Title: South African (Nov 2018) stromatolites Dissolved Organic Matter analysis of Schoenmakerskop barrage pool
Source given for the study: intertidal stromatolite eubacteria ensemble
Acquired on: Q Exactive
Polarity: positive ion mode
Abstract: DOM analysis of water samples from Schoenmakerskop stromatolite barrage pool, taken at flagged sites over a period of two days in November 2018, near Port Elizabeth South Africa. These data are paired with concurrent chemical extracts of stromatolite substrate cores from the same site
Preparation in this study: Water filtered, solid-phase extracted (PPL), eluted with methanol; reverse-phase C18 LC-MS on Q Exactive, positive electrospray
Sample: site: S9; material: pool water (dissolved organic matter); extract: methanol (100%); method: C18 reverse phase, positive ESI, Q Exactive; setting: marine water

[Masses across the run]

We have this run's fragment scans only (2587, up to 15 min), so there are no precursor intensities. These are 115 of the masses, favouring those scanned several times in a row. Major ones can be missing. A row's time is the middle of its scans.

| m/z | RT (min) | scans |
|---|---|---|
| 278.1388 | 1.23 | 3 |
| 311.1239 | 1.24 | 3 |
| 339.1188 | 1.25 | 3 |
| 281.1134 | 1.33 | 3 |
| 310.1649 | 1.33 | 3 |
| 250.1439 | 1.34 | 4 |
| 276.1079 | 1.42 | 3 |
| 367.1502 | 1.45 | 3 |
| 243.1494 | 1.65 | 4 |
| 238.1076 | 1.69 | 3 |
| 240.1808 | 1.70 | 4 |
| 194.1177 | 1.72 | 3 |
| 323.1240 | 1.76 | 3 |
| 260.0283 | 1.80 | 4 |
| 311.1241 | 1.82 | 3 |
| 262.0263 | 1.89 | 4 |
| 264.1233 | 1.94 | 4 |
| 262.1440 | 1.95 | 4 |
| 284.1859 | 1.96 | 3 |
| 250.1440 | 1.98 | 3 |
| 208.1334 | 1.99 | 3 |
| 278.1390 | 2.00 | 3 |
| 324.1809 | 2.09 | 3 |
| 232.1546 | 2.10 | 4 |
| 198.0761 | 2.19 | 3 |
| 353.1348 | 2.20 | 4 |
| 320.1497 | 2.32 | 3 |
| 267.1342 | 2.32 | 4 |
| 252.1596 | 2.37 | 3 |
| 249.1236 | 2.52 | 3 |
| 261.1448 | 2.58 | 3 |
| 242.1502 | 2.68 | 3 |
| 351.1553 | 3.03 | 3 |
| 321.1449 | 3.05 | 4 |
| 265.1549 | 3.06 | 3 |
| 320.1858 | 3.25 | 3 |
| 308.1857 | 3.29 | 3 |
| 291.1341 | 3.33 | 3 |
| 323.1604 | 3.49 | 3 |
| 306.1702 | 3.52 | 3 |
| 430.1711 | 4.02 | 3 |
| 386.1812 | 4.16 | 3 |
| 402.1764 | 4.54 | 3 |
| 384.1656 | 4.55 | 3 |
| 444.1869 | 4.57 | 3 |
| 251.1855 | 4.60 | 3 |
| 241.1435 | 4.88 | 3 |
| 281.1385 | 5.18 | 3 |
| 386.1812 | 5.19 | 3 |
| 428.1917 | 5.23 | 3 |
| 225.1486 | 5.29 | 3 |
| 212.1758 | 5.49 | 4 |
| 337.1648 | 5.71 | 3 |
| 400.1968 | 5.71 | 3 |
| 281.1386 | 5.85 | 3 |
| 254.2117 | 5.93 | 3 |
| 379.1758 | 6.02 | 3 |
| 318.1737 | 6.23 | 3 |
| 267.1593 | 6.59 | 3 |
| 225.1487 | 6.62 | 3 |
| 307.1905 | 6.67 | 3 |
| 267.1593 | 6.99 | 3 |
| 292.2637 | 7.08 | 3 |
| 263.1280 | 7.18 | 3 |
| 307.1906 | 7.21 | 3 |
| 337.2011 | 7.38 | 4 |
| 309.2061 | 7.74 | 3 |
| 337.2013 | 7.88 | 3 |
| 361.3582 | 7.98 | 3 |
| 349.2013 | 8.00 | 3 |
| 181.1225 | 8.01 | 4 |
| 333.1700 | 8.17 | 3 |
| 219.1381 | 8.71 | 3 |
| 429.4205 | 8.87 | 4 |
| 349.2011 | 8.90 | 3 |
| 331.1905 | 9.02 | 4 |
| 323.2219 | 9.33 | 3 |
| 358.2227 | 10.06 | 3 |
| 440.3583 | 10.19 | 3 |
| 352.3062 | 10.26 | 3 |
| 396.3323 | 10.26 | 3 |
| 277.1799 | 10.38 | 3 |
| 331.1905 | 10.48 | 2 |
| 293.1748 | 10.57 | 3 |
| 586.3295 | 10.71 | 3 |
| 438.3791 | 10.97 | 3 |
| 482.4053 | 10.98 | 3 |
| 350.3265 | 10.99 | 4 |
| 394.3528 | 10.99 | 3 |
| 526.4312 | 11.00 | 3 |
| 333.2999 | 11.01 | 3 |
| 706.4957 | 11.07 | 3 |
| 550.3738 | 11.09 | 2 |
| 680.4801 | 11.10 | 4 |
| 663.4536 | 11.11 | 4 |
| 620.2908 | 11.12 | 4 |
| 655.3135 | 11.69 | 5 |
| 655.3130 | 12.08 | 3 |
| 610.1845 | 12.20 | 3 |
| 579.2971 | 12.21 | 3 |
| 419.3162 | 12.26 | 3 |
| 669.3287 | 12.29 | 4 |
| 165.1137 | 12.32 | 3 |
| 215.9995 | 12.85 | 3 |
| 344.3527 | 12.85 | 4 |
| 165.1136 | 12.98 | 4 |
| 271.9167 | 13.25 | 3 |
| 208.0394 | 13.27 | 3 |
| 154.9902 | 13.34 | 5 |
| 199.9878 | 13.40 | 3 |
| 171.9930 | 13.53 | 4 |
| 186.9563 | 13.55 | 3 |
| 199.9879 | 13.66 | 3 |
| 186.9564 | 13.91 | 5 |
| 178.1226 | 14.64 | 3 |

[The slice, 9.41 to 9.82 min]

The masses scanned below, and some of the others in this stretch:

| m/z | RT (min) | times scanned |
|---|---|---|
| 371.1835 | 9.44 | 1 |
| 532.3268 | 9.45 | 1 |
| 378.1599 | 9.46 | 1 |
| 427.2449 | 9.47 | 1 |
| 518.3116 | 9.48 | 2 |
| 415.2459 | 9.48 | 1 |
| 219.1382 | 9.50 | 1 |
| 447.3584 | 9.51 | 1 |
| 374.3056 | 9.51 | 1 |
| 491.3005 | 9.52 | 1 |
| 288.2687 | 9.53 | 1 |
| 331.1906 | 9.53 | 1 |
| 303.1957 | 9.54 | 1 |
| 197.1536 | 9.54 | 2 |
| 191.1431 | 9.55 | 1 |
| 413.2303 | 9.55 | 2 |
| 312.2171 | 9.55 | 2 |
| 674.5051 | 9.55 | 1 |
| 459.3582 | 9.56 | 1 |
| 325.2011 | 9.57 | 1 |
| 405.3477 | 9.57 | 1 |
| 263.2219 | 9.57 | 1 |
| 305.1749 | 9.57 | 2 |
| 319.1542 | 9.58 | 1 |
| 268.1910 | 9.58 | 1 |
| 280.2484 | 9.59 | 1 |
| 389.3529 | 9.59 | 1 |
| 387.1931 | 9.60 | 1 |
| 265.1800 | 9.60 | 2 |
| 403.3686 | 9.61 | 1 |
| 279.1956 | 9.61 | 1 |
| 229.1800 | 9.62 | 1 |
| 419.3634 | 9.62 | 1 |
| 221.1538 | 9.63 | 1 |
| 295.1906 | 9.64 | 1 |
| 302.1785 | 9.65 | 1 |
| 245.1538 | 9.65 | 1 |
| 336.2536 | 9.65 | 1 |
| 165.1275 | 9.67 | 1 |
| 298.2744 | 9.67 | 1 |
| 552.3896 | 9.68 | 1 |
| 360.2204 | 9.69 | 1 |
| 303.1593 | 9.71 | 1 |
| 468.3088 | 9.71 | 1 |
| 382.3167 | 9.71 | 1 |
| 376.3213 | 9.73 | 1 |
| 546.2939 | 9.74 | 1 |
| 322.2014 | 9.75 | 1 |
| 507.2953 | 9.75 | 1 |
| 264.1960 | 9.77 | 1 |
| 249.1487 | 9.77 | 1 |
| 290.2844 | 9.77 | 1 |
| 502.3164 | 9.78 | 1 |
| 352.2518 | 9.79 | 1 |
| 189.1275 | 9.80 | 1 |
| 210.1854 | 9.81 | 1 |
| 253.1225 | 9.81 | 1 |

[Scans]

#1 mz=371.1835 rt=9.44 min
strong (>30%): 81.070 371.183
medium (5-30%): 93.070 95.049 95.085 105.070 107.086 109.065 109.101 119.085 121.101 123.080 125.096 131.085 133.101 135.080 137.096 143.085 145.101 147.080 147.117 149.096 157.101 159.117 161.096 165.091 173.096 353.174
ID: C20H28NaO5+; most likely C20H28O5 as [M+Na]+. No structure assigned. Confidence 0.96.
Peaks: 81.070 = C6H9+ | 93.070 = C7H9+ | 95.049 = C6H7O+ | 95.085 = C7H11+ | 105.070 = C8H9+ | 107.086 = C8H11+ | 109.065 = C7H9O+ | 109.101 = C8H13+ | 119.085 = C9H11+ | 121.101 = C9H13+ | 123.080 = C8H11O+ | 125.096 = C8H13O+ | 131.085 = C10H11+ | 133.101 = C10H13+ | 135.080 = C9H11O+ | 137.096 = C9H13O+ | 143.085 = C11H11+ | 145.101 = C11H13+ | 147.080 = C10H11O+ | 147.117 = C11H15+ | 149.096 = C10H13O+ | 157.101 = C12H13+ | 159.117 = C12H15+ | 161.096 = C11H13O+ | 165.091 = C10H13O2+ | 173.096 = C12H13O+ | 371.183 = C20H28NaO5+ (precursor)

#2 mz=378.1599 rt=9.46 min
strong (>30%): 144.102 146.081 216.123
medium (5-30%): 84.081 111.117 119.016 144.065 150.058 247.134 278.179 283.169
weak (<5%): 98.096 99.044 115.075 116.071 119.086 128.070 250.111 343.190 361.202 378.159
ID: By mass alone: 146.081 C6H12NO3+, 144.102 C7H14NO2+, 144.065 C6H10NO3+, 111.117 C8H15+, 84.081 C5H10N+. Often a marker: 84.081 (lysine or pipecolate immonium); isomers are possible.

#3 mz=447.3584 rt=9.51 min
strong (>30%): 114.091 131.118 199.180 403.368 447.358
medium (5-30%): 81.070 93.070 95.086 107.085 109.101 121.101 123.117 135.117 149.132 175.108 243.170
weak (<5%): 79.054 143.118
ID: C27H47N2O3+; most likely C27H46N2O3 as [M+H]+. No structure assigned. Confidence 0.98.
Peaks: 81.070 = C6H9+ | 93.070 = C7H9+ | 95.086 = C7H11+ | 107.085 = C8H11+ | 109.101 = C8H13+ | 114.091 = C6H12NO+ | 121.101 = C9H13+ | 123.117 = C9H15+ | 131.118 = C6H15N2O+ | 135.117 = C10H15+ | 143.118 = C7H15N2O+ | 149.132 = C11H17+ | 175.108 = C7H15N2O3+ | 199.180 = C11H23N2O+ | 243.170 = C12H23N2O3+ | 403.368 = C26H47N2O+ (CO2 lost) | 447.358 = C27H47N2O3+ (precursor)

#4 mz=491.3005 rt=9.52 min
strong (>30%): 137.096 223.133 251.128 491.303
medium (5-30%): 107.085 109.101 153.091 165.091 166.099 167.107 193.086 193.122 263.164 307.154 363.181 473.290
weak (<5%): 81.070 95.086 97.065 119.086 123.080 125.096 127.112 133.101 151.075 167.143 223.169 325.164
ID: Ion formula C28H43O7+; adduct and structure open. Confidence 1.00.
Peaks: 81.070 = C6H9+ | 95.086 = C7H11+ | 107.085 = C8H11+ | 109.101 = C8H13+ | 125.096 = C8H13O+ | 137.096 = C9H13O+ | 153.091 = C9H13O2+ | 165.091 = C10H13O2+ | 167.107 = C10H15O2+ | 167.143 = C11H19O+ | 193.086 = C11H13O3+ | 193.122 = C12H17O2+ | 223.133 = C13H19O3+ | 223.169 = C14H23O2+ | 251.128 = C14H19O4+ | 263.164 = C16H23O3+ | 307.154 = C17H23O5+ | 325.164 = C17H25O6+ | 363.181 = C20H27O6+ | 473.290 = C28H41O6+ (H2O lost) | 491.303 = C28H43O7+ (precursor)

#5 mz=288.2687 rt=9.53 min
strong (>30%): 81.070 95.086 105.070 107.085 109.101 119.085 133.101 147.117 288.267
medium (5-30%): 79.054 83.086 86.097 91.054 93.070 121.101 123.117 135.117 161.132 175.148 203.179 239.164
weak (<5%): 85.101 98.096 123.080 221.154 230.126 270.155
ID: Ion formula C20H34N+; adduct and structure open. Confidence 0.98.
Peaks: 79.054 = C6H7+ | 81.070 = C6H9+ | 83.086 = C6H11+ | 86.097 = C5H12N+ | 91.054 = C7H7+ | 93.070 = C7H9+ | 95.086 = C7H11+ | 105.070 = C8H9+ | 107.085 = C8H11+ | 109.101 = C8H13+ | 119.085 = C9H11+ | 121.101 = C9H13+ | 123.117 = C9H15+ | 133.101 = C10H13+ | 135.117 = C10H15+ | 147.117 = C11H15+ | 161.132 = C12H17+ | 175.148 = C13H19+ | 203.179 = C15H23+ (C5H11N lost) | 288.267 = C20H34N+ (precursor)

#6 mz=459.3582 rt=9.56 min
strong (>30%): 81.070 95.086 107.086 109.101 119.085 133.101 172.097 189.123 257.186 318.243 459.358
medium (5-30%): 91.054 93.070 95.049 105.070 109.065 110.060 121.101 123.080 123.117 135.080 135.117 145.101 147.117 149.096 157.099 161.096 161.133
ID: Best ion formula, uncertain: C28H47N2O3+. This ion alone may not settle the call. Confidence 0.69.
Peaks: 81.070 = C6H9+ | 91.054 = C7H7+ | 93.070 = C7H9+ | 95.049 = C6H7O+ | 95.086 = C7H11+ | 105.070 = C8H9+ | 107.086 = C8H11+ | 109.065 = C7H9O+ | 109.101 = C8H13+ | 110.060 = C6H8NO+ | 119.085 = C9H11+ | 121.101 = C9H13+ | 123.080 = C8H11O+ | 123.117 = C9H15+ | 133.101 = C10H13+ | 135.080 = C9H11O+ | 135.117 = C10H15+ | 145.101 = C11H13+ | 147.117 = C11H15+ | 149.096 = C10H13O+ | 161.096 = C11H13O+ | 161.133 = C12H17+ | 172.097 = C8H14NO3+ | 189.123 = C8H17N2O3+ | 257.186 = C13H25N2O3+ | 318.243 = C20H32NO2+ | 459.358 = C28H47N2O3+ (precursor)

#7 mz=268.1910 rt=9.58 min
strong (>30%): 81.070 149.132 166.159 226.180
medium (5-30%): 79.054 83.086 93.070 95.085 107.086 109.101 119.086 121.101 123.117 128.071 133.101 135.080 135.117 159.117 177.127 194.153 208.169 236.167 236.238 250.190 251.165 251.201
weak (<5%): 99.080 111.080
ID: Ion formula C15H26NO3+; adduct and structure open. Confidence 1.00. Class: Carboxylic acids and derivatives.
Peaks: 79.054 = C6H7+ | 81.070 = C6H9+ | 83.086 = C6H11+ | 93.070 = C7H9+ | 95.085 = C7H11+ | 99.080 = C6H11O+ | 107.086 = C8H11+ | 109.101 = C8H13+ | 111.080 = C7H11O+ | 119.086 = C9H11+ | 121.101 = C9H13+ | 123.117 = C9H15+ | 128.071 = C6H10NO2+ | 133.101 = C10H13+ | 135.080 = C9H11O+ | 135.117 = C10H15+ | 149.132 = C11H17+ | 159.117 = C12H15+ | 166.159 = C11H20N+ | 177.127 = C12H17O+ (C3H9NO2 lost) | 194.153 = C12H20NO+ (C3H6O2 lost) | 208.169 = C13H22NO+ (C2H4O2 lost) | 226.180 = C13H24NO2+ (C2H2O lost) | 251.165 = C15H23O3+ (NH3 lost)

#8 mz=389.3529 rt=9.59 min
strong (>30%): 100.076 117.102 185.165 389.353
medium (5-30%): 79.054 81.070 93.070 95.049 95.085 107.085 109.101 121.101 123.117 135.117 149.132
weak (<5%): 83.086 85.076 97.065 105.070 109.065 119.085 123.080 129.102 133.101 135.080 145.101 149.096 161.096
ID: Ion formula C25H45N2O+; adduct and structure open. Confidence 0.91.
Peaks: 79.054 = C6H7+ | 81.070 = C6H9+ | 85.076 = C4H9N2+ | 93.070 = C7H9+ | 95.049 = C6H7O+ | 95.085 = C7H11+ | 100.076 = C5H10NO+ | 105.070 = C8H9+ | 107.085 = C8H11+ | 109.065 = C7H9O+ | 109.101 = C8H13+ | 117.102 = C5H13N2O+ | 119.085 = C9H11+ | 121.101 = C9H13+ | 123.117 = C9H15+ | 133.101 = C10H13+ | 135.080 = C9H11O+ | 135.117 = C10H15+ | 149.096 = C10H13O+ | 149.132 = C11H17+ | 161.096 = C11H13O+ | 185.165 = C10H21N2O+ | 389.353 = C25H45N2O+ (precursor)

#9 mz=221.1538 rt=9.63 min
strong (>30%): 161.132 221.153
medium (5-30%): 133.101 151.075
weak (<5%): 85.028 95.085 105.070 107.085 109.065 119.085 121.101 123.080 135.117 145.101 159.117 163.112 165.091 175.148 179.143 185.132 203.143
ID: Ion formula C14H21O2+; adduct and structure open. Confidence 1.00.
Peaks: 85.028 = C4H5O2+ | 95.085 = C7H11+ | 105.070 = C8H9+ | 109.065 = C7H9O+ | 119.085 = C9H11+ | 121.101 = C9H13+ | 123.080 = C8H11O+ (C6H10O lost) | 133.101 = C10H13+ (C4H8O2 lost) | 135.117 = C10H15+ (C4H6O2 lost) | 145.101 = C11H13+ (C3H8O2 lost) | 151.075 = C9H11O2+ (C5H10 lost) | 161.132 = C12H17+ (C2H4O2 lost) | 163.112 = C11H15O+ (C3H6O lost) | 165.091 = C10H13O2+ (C4H8 lost) | 175.148 = C13H19+ (CH2O2 lost) | 179.143 = C12H19O+ (C2H2O lost) | 185.132 = C14H17+ (2 H2O lost) | 203.143 = C14H19O+ (H2O lost) | 221.153 = C14H21O2+ (precursor)

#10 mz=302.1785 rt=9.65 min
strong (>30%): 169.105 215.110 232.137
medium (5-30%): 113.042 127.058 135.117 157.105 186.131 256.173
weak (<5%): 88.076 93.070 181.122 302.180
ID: C15H28NO3S+; most likely C15H27NO3S as [M+H]+. No structure assigned. Confidence 0.96.
Peaks: 88.076 = C4H10NO+ | 93.070 = C7H9+ | 113.042 = C6H9S+ | 127.058 = C7H11S+ | 135.117 = C10H15+ | 157.105 = C9H17S+ | 169.105 = C10H17S+ | 186.131 = C10H20NS+ | 215.110 = C11H19O2S+ (C4H9NO lost) | 232.137 = C11H22NO2S+ (C4H6O lost) | 256.173 = C14H26NOS+ (CH2O2 lost) | 302.180 = C15H28NO3S+ (precursor)

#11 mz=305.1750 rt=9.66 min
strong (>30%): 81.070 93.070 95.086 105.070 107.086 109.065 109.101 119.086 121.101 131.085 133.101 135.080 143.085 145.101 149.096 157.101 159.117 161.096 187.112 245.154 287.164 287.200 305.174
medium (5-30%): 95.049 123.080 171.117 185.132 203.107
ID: Ion formula C18H25O4+; adduct and structure open. Confidence 1.00.
Peaks: 81.070 = C6H9+ | 93.070 = C7H9+ | 95.049 = C6H7O+ | 95.086 = C7H11+ | 105.070 = C8H9+ | 107.086 = C8H11+ | 109.065 = C7H9O+ | 109.101 = C8H13+ | 119.086 = C9H11+ | 121.101 = C9H13+ | 123.080 = C8H11O+ | 131.085 = C10H11+ | 133.101 = C10H13+ | 135.080 = C9H11O+ | 143.085 = C11H11+ | 145.101 = C11H13+ | 149.096 = C10H13O+ | 157.101 = C12H13+ | 159.117 = C12H15+ | 161.096 = C11H13O+ | 171.117 = C13H15+ | 185.132 = C14H17+ | 187.112 = C13H15O+ | 203.107 = C13H15O2+ | 245.154 = C16H21O2+ (C2H4O2 lost) | 287.164 = C18H23O3+ (H2O lost) | 305.174 = C18H25O4+ (precursor)

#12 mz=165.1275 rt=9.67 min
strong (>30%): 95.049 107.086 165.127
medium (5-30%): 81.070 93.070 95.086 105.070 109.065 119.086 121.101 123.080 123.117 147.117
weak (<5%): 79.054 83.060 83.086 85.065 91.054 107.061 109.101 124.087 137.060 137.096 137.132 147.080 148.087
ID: Ion formula C11H17O+; adduct and structure open. Confidence 1.00.
Peaks: 79.054 = C6H7+ (C5H10O lost) | 81.070 = C6H9+ (C5H8O lost) | 83.086 = C6H11+ (C5H6O lost) | 85.065 = C5H9O+ (C6H8 lost) | 91.054 = C7H7+ (C4H10O lost) | 93.070 = C7H9+ (C4H8O lost) | 95.049 = C6H7O+ (C5H10 lost) | 95.086 = C7H11+ (C4H6O lost) | 105.070 = C8H9+ (C3H8O lost) | 107.086 = C8H11+ (C3H6O lost) | 109.065 = C7H9O+ (C4H8 lost) | 109.101 = C8H13+ (C3H4O lost) | 119.086 = C9H11+ (C2H6O lost) | 121.101 = C9H13+ (C2H4O lost) | 123.080 = C8H11O+ (C3H6 lost) | 123.117 = C9H15+ (C2H2O lost) | 137.096 = C9H13O+ (C2H4 lost) | 137.132 = C10H17+ (CO lost) | 147.117 = C11H15+ (H2O lost) | 165.127 = C11H17O+ (precursor)

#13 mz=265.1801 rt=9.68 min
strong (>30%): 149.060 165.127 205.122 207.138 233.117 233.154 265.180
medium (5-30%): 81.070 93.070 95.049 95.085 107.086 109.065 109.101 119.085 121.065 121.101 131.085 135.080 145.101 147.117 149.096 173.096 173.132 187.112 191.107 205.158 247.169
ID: Ion formula C16H25O3+; adduct and structure open. Confidence 1.00.
Peaks: 81.070 = C6H9+ | 93.070 = C7H9+ | 95.049 = C6H7O+ | 95.085 = C7H11+ | 107.086 = C8H11+ | 109.065 = C7H9O+ | 109.101 = C8H13+ | 119.085 = C9H11+ | 121.065 = C8H9O+ | 121.101 = C9H13+ | 131.085 = C10H11+ | 135.080 = C9H11O+ | 145.101 = C11H13+ | 147.117 = C11H15+ | 149.060 = C9H9O2+ | 149.096 = C10H13O+ | 165.127 = C11H17O+ | 173.132 = C13H17+ (C3H8O3 lost) | 187.112 = C13H15O+ | 191.107 = C12H15O2+ (C4H10O lost) | 205.122 = C13H17O2+ (C3H8O lost) | 205.158 = C14H21O+ (C2H4O2 lost) | 207.138 = C13H19O2+ (C3H6O lost) | 233.154 = C15H21O2+ (CH4O lost) | 247.169 = C16H23O2+ (H2O lost) | 265.180 = C16H25O3+ (precursor)

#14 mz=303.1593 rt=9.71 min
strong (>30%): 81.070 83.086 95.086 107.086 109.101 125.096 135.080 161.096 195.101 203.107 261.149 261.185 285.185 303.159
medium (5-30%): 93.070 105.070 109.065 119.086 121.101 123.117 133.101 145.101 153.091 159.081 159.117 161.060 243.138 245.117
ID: Best ion formula, uncertain: C18H23O4+. Confidence 0.68.
Peaks: 81.070 = C6H9+ | 83.086 = C6H11+ | 93.070 = C7H9+ | 95.086 = C7H11+ | 105.070 = C8H9+ | 107.086 = C8H11+ | 109.065 = C7H9O+ | 109.101 = C8H13+ | 119.086 = C9H11+ | 121.101 = C9H13+ | 123.117 = C9H15+ | 125.096 = C8H13O+ | 133.101 = C10H13+ | 135.080 = C9H11O+ | 145.101 = C11H13+ | 153.091 = C9H13O2+ | 159.081 = C11H11O+ | 159.117 = C12H15+ | 161.060 = C10H9O2+ | 161.096 = C11H13O+ | 195.101 = C11H15O3+ | 203.107 = C13H15O2+ | 243.138 = C16H19O2+ (C2H4O2 lost) | 245.117 = C15H17O3+ (C3H6O lost) | 261.149 = C16H21O3+ (C2H2O lost) | 303.159 = C18H23O4+ (precursor)

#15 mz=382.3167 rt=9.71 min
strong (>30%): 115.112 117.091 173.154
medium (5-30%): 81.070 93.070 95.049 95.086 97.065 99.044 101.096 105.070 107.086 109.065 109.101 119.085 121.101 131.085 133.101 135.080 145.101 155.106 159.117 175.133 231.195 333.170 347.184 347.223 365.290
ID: C19H44NO6+; most likely C19H40O6 as [M+NH4]+. No structure assigned. Confidence 0.98.
Ranked candidates for C19H40O6 [M+NH4]+: 5,8,11,14-tetramethyl-4,7,10,13,16-pentaoxaicosan-2-ol, CCCCOCC(C)OCC(C)OCC(C)OCC(C)OCC(C)O, p=7% | CCCCOC(C)COC(C)COC(C)COC(C)COC(C)CO, p=4% | other, p=89%
Peaks: 81.070 = C6H9+ | 93.070 = C7H9+ | 95.049 = C6H7O+ | 95.086 = C7H11+ | 97.065 = C6H9O+ | 99.044 = C5H7O2+ | 101.096 = C6H13O+ | 105.070 = C8H9+ | 107.086 = C8H11+ | 109.065 = C7H9O+ | 109.101 = C8H13+ | 115.112 = C7H15O+ | 117.091 = C6H13O2+ | 119.085 = C9H11+ | 121.101 = C9H13+ | 131.085 = C10H11+ | 133.101 = C10H13+ | 135.080 = C9H11O+ | 145.101 = C11H13+ | 155.106 = C9H15O2+ | 159.117 = C12H15+ | 173.154 = C10H21O2+ | 175.133 = C9H19O3+ | 365.290 = C19H41O6+ (NH3 lost)

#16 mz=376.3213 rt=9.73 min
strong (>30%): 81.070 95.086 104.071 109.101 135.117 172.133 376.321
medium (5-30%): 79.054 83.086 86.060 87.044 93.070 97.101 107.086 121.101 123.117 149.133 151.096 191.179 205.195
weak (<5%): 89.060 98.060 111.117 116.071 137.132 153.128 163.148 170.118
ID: Ion formula C24H42NO2+; adduct and structure open. Confidence 0.99.
Peaks: 79.054 = C6H7+ | 81.070 = C6H9+ | 83.086 = C6H11+ | 86.060 = C4H8NO+ | 87.044 = C4H7O2+ | 93.070 = C7H9+ | 95.086 = C7H11+ | 97.101 = C7H13+ | 98.060 = C5H8NO+ | 104.071 = C4H10NO2+ | 107.086 = C8H11+ | 109.101 = C8H13+ | 111.117 = C8H15+ | 116.071 = C5H10NO2+ | 121.101 = C9H13+ | 123.117 = C9H15+ | 135.117 = C10H15+ | 137.132 = C10H17+ | 149.133 = C11H17+ | 153.128 = C10H17O+ | 163.148 = C12H19+ | 170.118 = C9H16NO2+ | 172.133 = C9H18NO2+ | 191.179 = C14H23+ | 205.195 = C15H25+ | 376.321 = C24H42NO2+ (precursor)

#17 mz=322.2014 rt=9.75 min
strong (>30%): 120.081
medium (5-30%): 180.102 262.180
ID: C18H28NO4+; most likely C18H27NO4 as [M+H]+. No structure assigned. Confidence 0.99.
Ranked candidates for C18H27NO4 [M+H]+: CCCCCC(O)CC(=O)NC(Cc1ccccc1)C(=O)OC (in silico), p=11% | other, p=89%
Peaks: 120.081 = C8H10N+ | 180.102 = C10H14NO2+ | 262.180 = C16H24NO2+ (C2H4O2 lost)

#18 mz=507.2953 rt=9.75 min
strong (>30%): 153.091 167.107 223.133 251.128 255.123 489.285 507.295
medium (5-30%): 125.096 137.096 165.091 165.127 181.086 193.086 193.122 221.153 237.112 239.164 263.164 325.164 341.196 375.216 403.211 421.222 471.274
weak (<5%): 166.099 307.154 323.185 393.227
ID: Ion formula C28H43O8+; adduct and structure open. Confidence 1.00.
Peaks: 125.096 = C8H13O+ | 137.096 = C9H13O+ | 153.091 = C9H13O2+ | 165.091 = C10H13O2+ | 165.127 = C11H17O+ | 167.107 = C10H15O2+ | 181.086 = C10H13O3+ | 193.086 = C11H13O3+ | 193.122 = C12H17O2+ | 221.153 = C14H21O2+ | 223.133 = C13H19O3+ | 237.112 = C13H17O4+ | 239.164 = C14H23O3+ | 251.128 = C14H19O4+ | 255.123 = C13H19O5+ | 263.164 = C16H23O3+ | 307.154 = C17H23O5+ | 323.185 = C18H27O5+ | 325.164 = C17H25O6+ | 341.196 = C18H29O6+ | 375.216 = C22H31O5+ | 403.211 = C23H31O6+ | 421.222 = C23H33O7+ (C5H10O lost) | 471.274 = C28H39O6+ (2 H2O lost) | 489.285 = C28H41O7+ (H2O lost) | 507.295 = C28H43O8+ (precursor)

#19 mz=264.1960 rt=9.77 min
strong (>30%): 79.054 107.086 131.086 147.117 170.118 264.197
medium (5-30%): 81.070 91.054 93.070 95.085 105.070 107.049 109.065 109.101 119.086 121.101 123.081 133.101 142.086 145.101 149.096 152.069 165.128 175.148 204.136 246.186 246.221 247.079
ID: Ion formula C16H26NO2+; adduct and structure open. Confidence 1.00.
Peaks: 79.054 = C6H7+ | 81.070 = C6H9+ | 91.054 = C7H7+ | 93.070 = C7H9+ | 95.085 = C7H11+ | 105.070 = C8H9+ | 107.049 = C7H7O+ | 107.086 = C8H11+ | 109.065 = C7H9O+ | 109.101 = C8H13+ | 119.086 = C9H11+ | 121.101 = C9H13+ | 123.081 = C8H11O+ | 131.086 = C10H11+ | 133.101 = C10H13+ | 142.086 = C7H12NO2+ | 145.101 = C11H13+ | 147.117 = C11H15+ | 149.096 = C10H13O+ | 165.128 = C11H17O+ (C5H9NO lost) | 170.118 = C9H16NO2+ (C7H10 lost) | 175.148 = C13H19+ (C3H7NO2 lost) | 246.186 = C16H24NO+ (H2O lost) | 264.197 = C16H26NO2+ (precursor)

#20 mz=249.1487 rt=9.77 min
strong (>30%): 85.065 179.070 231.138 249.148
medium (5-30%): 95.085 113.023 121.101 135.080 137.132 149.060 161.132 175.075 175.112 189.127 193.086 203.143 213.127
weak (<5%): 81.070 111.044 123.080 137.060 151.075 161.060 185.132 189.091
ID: C15H21O3+; most likely C15H20O3 as [M+H]+. No structure assigned. Confidence 0.88.
Peaks: 81.070 = C6H9+ | 85.065 = C5H9O+ | 95.085 = C7H11+ | 113.023 = C5H5O3+ | 121.101 = C9H13+ | 135.080 = C9H11O+ | 137.132 = C10H17+ | 149.060 = C9H9O2+ | 161.132 = C12H17+ (C3H4O3 lost) | 175.075 = C11H11O2+ (C4H10O lost) | 175.112 = C12H15O+ (C3H6O2 lost) | 179.070 = C10H11O3+ (C5H10 lost) | 189.127 = C13H17O+ (C2H4O2 lost) | 193.086 = C11H13O3+ (C4H8 lost) | 203.143 = C14H19O+ (CH2O2 lost) | 213.127 = C15H17O+ (2 H2O lost) | 231.138 = C15H19O2+ (H2O lost) | 249.148 = C15H21O3+ (precursor)

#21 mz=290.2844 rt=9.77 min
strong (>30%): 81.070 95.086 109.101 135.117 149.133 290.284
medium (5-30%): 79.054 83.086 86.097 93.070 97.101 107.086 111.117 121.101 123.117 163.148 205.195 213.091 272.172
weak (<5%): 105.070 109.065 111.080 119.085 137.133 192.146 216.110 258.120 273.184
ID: Ion formula C20H36N+; adduct and structure open. Confidence 1.00.
Peaks: 79.054 = C6H7+ | 81.070 = C6H9+ | 83.086 = C6H11+ | 86.097 = C5H12N+ | 93.070 = C7H9+ | 95.086 = C7H11+ | 97.101 = C7H13+ | 105.070 = C8H9+ | 107.086 = C8H11+ | 109.101 = C8H13+ | 111.117 = C8H15+ | 119.085 = C9H11+ | 121.101 = C9H13+ | 123.117 = C9H15+ | 135.117 = C10H15+ | 137.133 = C10H17+ | 149.133 = C11H17+ | 163.148 = C12H19+ | 205.195 = C15H25+ (C5H11N lost) | 290.284 = C20H36N+ (precursor)

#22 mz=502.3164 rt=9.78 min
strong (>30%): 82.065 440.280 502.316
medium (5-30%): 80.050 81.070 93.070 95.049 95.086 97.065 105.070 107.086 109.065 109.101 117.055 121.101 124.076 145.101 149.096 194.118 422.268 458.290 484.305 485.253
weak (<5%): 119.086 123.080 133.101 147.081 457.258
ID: Ion formula C29H44NO6+; adduct and structure open. Confidence 0.98.
Peaks: 80.050 = C5H6N+ | 81.070 = C6H9+ | 82.065 = C5H8N+ | 93.070 = C7H9+ | 95.049 = C6H7O+ | 95.086 = C7H11+ | 97.065 = C6H9O+ | 105.070 = C8H9+ | 107.086 = C8H11+ | 109.065 = C7H9O+ | 109.101 = C8H13+ | 117.055 = C5H9O3+ | 119.086 = C9H11+ | 121.101 = C9H13+ | 123.080 = C8H11O+ | 124.076 = C7H10NO+ | 133.101 = C10H13+ | 145.101 = C11H13+ | 147.081 = C10H11O+ | 149.096 = C10H13O+ | 194.118 = C11H16NO2+ | 422.268 = C27H36NO3+ | 440.280 = C27H38NO4+ (C2H6O2 lost) | 457.258 = C27H37O6+ (C2H7N lost) | 458.290 = C27H40NO5+ (C2H4O lost) | 484.305 = C29H42NO5+ (H2O lost) | 502.316 = C29H44NO6+ (precursor)

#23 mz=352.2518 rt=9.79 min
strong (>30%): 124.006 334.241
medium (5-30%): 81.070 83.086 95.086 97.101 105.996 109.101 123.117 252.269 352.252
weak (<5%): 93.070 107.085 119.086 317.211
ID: C17H38NO4S+; most likely C17H37NO4S as [M+H]+. No structure assigned. Confidence 0.97.
Peaks: 81.070 = C6H9+ | 83.086 = C6H11+ | 95.086 = C7H11+ | 97.101 = C7H13+ | 105.996 = C2H4NO2S+ | 109.101 = C8H13+ | 123.117 = C9H15+ | 124.006 = C2H6NO3S+ | 252.269 = C17H34N+ | 334.241 = C17H36NO3S+ (H2O lost) | 352.252 = C17H38NO4S+ (precursor)

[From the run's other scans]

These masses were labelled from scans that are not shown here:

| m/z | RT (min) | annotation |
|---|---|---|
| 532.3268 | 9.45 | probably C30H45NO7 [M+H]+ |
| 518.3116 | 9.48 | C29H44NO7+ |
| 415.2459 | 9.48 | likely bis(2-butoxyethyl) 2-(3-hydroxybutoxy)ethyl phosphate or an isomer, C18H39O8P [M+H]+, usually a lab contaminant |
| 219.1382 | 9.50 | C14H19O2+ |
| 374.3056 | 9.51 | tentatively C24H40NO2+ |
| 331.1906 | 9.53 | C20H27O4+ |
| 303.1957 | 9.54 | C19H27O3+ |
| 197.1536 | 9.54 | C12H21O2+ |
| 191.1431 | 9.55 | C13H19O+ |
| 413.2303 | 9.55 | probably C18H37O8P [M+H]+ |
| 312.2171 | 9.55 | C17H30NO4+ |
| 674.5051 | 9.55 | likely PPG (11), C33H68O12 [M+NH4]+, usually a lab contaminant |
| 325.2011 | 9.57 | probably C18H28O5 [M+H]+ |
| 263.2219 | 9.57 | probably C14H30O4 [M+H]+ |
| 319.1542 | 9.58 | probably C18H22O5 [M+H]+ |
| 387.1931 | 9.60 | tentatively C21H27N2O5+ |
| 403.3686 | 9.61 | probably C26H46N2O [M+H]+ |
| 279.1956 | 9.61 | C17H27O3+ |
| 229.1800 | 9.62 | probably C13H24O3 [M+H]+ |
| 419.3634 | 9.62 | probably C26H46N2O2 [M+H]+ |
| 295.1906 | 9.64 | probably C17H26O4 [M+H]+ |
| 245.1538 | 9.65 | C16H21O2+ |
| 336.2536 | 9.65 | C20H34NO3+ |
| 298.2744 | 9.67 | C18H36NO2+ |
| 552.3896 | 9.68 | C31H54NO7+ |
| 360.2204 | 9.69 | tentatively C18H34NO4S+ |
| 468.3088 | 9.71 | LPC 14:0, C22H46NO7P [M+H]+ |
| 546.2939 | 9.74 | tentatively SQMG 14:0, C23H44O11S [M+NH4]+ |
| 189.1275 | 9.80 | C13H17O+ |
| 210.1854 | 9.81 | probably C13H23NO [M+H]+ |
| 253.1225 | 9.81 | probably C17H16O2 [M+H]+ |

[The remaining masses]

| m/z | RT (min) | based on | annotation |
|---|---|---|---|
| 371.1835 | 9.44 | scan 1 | probably C20H28O5 [M+Na]+ |
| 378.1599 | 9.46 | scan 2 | not assigned |
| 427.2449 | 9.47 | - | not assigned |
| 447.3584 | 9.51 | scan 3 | probably C27H46N2O3 [M+H]+ |
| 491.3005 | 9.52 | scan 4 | C28H43O7+ |
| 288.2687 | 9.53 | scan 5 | C20H34N+ |
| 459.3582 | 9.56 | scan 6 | tentatively C28H47N2O3+ |
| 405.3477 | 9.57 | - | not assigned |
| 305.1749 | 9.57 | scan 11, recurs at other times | C18H25O4+ (perhaps background, or a peak's tail) |
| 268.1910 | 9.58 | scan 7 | C15H26NO3+ |
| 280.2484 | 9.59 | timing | probably [M+NH4]+ of the molecule that gives 263.2219 (C14H30O4) |
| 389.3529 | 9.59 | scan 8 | C25H45N2O+ |
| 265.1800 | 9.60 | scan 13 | C16H25O3+ |
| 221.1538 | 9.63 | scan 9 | C14H21O2+ |
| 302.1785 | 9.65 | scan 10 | probably C15H27NO3S [M+H]+ |
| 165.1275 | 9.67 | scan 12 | C11H17O+ |
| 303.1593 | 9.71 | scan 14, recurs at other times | tentatively C18H23O4+ (perhaps background, or a peak's tail) |
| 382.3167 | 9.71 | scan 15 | probably C19H40O6 [M+NH4]+ |
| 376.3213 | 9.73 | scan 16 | C24H42NO2+ |
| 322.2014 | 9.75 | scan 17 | probably C18H27NO4 [M+H]+ |
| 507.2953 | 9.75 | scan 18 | C28H43O8+ |
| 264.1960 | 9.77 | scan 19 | C16H26NO2+ |
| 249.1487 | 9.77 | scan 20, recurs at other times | probably C15H20O3 [M+H]+ (perhaps background, or a peak's tail) |
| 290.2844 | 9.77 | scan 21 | C20H36N+ |
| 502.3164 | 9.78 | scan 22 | C29H44NO6+ |
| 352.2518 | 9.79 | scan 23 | probably C17H37NO4S [M+H]+ |

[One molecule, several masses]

- At 9.57 min, 2 masses probably come from one molecule, C14H30O4: 263.2219 [M+H]+ and 280.2484 [M+NH4]+.